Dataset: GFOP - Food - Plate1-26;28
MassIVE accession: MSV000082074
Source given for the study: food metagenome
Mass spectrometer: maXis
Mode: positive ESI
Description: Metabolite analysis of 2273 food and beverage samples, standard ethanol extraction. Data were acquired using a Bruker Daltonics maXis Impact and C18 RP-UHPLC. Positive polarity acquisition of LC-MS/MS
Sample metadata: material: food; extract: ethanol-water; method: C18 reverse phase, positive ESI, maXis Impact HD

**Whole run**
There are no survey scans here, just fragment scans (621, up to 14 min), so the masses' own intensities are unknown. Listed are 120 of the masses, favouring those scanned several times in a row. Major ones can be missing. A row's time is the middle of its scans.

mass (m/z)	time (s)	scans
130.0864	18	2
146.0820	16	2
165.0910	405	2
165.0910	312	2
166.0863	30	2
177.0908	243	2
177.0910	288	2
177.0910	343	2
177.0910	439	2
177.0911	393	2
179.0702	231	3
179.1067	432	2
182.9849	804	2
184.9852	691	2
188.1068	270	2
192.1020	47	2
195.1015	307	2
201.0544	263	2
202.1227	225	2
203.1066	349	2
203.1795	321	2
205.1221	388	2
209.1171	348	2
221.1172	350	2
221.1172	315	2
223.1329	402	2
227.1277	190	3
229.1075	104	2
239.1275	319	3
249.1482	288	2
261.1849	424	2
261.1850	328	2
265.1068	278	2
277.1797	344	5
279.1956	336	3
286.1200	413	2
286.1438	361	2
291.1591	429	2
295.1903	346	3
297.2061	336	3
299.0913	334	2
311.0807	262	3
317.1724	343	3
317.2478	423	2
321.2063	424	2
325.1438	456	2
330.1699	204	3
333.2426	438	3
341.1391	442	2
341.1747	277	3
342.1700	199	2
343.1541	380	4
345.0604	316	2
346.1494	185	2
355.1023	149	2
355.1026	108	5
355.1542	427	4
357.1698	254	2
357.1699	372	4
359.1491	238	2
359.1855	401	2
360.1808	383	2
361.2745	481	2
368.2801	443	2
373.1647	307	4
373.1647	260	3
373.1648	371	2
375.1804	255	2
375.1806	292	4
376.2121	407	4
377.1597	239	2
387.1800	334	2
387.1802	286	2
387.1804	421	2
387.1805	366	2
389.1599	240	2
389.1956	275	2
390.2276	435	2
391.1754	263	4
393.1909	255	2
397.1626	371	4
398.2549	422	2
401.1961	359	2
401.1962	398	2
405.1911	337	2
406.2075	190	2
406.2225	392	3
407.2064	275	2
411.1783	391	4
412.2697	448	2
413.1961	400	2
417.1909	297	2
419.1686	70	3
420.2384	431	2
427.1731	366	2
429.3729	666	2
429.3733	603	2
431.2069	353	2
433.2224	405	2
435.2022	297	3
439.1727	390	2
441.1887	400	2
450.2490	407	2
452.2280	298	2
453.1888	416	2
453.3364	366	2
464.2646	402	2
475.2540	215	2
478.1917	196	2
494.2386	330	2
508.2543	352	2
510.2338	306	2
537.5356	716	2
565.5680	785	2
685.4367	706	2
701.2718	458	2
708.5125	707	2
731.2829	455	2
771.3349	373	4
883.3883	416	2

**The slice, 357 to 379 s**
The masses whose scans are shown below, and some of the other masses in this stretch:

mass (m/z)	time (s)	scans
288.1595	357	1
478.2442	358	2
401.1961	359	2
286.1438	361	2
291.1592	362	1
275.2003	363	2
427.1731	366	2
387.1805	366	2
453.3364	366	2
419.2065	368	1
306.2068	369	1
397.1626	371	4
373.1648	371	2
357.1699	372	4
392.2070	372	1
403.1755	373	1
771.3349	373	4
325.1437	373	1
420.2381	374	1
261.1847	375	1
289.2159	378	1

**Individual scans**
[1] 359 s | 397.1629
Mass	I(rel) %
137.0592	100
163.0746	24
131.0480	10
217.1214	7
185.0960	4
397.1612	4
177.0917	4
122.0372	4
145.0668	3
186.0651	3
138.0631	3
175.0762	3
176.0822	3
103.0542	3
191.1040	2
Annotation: [M+Na]+ of C21H26O6; a weak lead is Hexahydrocurcumin, COc1cc(CCC(=O)CC(O)CCc2ccc(O)c(OC)c2)ccc1O or something close to it.
Candidates for C21H26O6 [M+Na]+, with the chance of each:
Hexahydrocurcumin, COc1cc(CCC(=O)CC(O)CCc2ccc(O)c(OC)c2)ccc1O, p=23%
none of these, p=77%

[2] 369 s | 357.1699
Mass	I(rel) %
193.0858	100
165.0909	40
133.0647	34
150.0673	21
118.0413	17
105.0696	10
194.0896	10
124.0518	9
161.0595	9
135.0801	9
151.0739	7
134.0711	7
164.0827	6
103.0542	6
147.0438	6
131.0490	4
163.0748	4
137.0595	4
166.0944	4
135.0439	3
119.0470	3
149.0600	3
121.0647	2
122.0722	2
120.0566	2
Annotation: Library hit: 4-[2-(2,6-dimethoxy-4-prop-2-enylphenoxy)-1-hydroxypropyl]-2-methoxyphenol; C21H26O6; [M+H-H2O]+; C=CCc1cc(OC)c(OC(C)C(O)c2ccc(O)c(OC)c2)c(OC)c1.

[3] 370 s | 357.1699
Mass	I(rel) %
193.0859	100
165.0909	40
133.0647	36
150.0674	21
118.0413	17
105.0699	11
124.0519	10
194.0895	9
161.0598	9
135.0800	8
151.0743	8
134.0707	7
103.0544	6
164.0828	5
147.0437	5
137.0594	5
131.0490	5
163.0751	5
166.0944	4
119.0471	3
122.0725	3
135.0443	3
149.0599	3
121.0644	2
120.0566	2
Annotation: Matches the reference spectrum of 4-[2-(2,6-dimethoxy-4-prop-2-enylphenoxy)-1-hydroxypropyl]-2-methoxyphenol. Formula C21H26O6, ion [M+H-H2O]+, structure C=CCc1cc(OC)c(OC(C)C(O)c2ccc(O)c(OC)c2)c(OC)c1.

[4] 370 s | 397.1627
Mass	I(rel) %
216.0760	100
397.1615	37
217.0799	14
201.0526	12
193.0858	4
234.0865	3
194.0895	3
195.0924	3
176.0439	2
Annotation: C21H26O6, seen as [M+Na]+. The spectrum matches 4-[2-(2,6-dimethoxy-4-prop-2-enylphenoxy)-1-hydroxypropyl]-2-methoxyphenol, C=CCc1cc(OC)c(OC(C)C(O)c2ccc(O)c(OC)c2)c(OC)c1 (MSI level 2). (Lignans, neolignans and related compounds)

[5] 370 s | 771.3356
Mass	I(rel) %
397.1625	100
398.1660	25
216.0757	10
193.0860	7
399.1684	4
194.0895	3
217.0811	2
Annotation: Comes out with scan 2, and the two masses fit one molecule, C21H26O6, as [M+H-H2O]+ there and [2M+Na]+ here. The ion is then C42H52NaO12+.

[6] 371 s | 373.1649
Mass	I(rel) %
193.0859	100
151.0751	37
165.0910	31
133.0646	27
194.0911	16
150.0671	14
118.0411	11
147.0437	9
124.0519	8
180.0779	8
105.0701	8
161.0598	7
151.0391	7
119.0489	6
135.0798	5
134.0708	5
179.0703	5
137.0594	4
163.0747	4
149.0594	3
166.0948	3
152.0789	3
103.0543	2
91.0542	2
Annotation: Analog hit: 2-(4-Allyl-2,6-dimethoxyphenoxy)-1-(3,4,5-trimethoxyphenyl)-1-propanol | C=CCc1cc(OC)c(OC(C)C(O)c2cc(OC)c(OC)c(OC)c2)c(OC)c1 | [M+H-H2O]+ | delta -28.0313 | -C2H4. (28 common, 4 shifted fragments) Ion formula C21H25O6+. Treat the relationship as a lead only.

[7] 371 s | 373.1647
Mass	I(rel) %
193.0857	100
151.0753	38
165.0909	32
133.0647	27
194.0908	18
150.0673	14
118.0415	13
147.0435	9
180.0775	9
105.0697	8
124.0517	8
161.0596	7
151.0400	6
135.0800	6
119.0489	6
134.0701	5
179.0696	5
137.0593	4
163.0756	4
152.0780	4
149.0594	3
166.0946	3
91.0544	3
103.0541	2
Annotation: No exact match. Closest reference: 2-(4-Allyl-2,6-dimethoxyphenoxy)-1-(3,4,5-trimethoxyphenyl)-1-propanol, C=CCc1cc(OC)c(OC(C)C(O)c2cc(OC)c(OC)c(OC)c2)c(OC)c1 ([M+H-H2O]+ 401.1959), shifted by -28.0313 (-C2H4). 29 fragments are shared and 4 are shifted. That gives C21H25O6+. The link is tentative.

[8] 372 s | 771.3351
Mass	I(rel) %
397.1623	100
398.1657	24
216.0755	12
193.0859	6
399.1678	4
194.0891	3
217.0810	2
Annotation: Elutes with scan 2, and the two masses fit one molecule, C21H26O6, as [M+H-H2O]+ there and [2M+Na]+ here. The ion is then C42H52NaO12+.

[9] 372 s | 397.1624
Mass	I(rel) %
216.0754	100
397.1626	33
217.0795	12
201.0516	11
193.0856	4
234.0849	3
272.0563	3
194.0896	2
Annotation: C21H26O6, seen as [M+Na]+. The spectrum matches 4-[2-(2,6-dimethoxy-4-prop-2-enylphenoxy)-1-hydroxypropyl]-2-methoxyphenol, c1cc(C(O)C(C)Oc2c(OC)cc(CC=C)cc2OC)cc(OC)c1O (MSI level 2). Compound class: Lignans, neolignans and related compounds.

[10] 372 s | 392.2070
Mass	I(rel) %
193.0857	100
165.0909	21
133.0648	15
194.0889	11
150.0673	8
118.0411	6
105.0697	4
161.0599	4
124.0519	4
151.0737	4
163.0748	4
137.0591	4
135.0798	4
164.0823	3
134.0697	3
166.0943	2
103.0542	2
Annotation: Comes out with scan 2, and the two masses fit one molecule, C21H26O6, as [M+H-H2O]+ there and [M+NH4]+ here. Putatively 4-[2-(2,6-dimethoxy-4-prop-2-enylphenoxy)-1-hydroxypropyl]-2-methoxyphenol (C21H26O6, [M+NH4]+): C=CCc1cc(OC)c(OC(C)C(O)c2ccc(O)c(OC)c2)c(OC)c1

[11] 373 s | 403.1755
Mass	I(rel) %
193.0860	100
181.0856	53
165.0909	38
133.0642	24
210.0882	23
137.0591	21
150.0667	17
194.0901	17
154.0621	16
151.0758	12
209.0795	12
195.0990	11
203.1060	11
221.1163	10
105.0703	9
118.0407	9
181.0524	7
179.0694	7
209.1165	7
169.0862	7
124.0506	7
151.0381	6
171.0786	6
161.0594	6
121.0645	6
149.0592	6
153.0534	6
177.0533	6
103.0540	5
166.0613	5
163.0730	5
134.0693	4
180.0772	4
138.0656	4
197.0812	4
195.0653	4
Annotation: Composition C22H27O7+; not identified further.

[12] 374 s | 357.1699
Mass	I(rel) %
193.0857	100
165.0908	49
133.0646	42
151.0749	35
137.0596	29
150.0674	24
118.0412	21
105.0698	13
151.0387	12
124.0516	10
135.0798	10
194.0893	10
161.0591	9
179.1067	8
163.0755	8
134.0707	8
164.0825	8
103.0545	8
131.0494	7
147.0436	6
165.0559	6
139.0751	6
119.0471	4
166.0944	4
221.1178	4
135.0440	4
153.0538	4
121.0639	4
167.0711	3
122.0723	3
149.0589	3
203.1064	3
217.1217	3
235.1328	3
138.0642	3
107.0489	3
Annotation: Composition C21H25O5+; not identified further.

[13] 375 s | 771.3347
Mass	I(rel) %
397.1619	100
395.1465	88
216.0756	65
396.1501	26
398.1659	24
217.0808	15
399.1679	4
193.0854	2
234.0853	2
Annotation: Comes out with scan 2, and together they fit one molecule, C21H26O6, as [M+H-H2O]+ there and [2M+Na]+ here. The ion is then C42H52NaO12+.

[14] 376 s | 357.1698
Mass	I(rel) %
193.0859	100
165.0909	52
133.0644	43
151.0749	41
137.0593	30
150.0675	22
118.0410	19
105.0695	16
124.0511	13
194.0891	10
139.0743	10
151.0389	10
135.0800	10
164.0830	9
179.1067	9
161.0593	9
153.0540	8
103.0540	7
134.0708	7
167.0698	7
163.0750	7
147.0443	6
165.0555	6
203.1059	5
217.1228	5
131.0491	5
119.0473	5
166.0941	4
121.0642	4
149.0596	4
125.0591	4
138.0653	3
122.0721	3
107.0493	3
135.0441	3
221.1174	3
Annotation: Composition C21H25O5+; not identified further.

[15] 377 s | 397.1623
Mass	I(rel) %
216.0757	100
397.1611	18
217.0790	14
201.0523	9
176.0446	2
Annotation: Neutral formula C21H26O6 ([M+Na]+); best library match 4-[2-(2,6-dimethoxy-4-prop-2-enylphenoxy)-1-hydroxypropyl]-2-methoxyphenol, SMILES C=CCc1cc(OC)c(OC(C)C(O)c2ccc(O)c(OC)c2)c(OC)c1. (Lignans, neolignans and related compounds)

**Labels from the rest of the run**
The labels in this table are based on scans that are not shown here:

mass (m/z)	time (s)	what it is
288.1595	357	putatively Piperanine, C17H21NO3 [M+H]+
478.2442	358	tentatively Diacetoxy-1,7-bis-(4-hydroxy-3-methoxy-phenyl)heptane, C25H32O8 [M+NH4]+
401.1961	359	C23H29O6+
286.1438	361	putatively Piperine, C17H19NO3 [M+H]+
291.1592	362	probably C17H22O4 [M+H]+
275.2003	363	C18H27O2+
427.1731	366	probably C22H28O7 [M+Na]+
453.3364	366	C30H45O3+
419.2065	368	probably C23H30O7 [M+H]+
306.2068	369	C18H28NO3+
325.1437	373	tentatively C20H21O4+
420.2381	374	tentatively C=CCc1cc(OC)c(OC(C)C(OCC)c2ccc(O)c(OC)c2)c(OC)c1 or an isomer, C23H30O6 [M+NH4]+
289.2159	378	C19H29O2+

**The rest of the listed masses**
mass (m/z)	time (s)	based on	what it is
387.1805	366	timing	probably [M+H-H2O]+ of the molecule that gives 427.1731 (C22H28O7)
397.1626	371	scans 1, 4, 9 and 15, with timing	probably [M+Na]+ of the molecule that gives 392.2070 (C21H26O6)
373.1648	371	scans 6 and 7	C21H25O6+
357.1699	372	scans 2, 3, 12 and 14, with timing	probably [M+H-H2O]+ of the molecule that gives 392.2070 (C21H26O6)
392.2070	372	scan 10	putatively 4-[2-(2,6-dimethoxy-4-prop-2-enylphenoxy)-1-hydroxypropyl]-2-methoxyphenol, C21H26O6 [M+NH4]+
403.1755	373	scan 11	C22H27O7+
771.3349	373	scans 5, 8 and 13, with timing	probably [2M+Na]+ of the molecule that gives 392.2070 (C21H26O6)
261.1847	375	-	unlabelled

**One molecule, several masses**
- At 366 s, 2 masses probably come from one molecule, C22H28O7: 427.1731 [M+Na]+ and 387.1805 [M+H-H2O]+.
- At 372 s, 4 masses probably come from one molecule, putatively 4-[2-(2,6-dimethoxy-4-prop-2-enylphenoxy)-1-hydroxypropyl]-2-methoxyphenol (C21H26O6): 392.2070 [M+NH4]+, 397.1626 [M+Na]+, 357.1699 [M+H-H2O]+ and 771.3349 [2M+Na]+.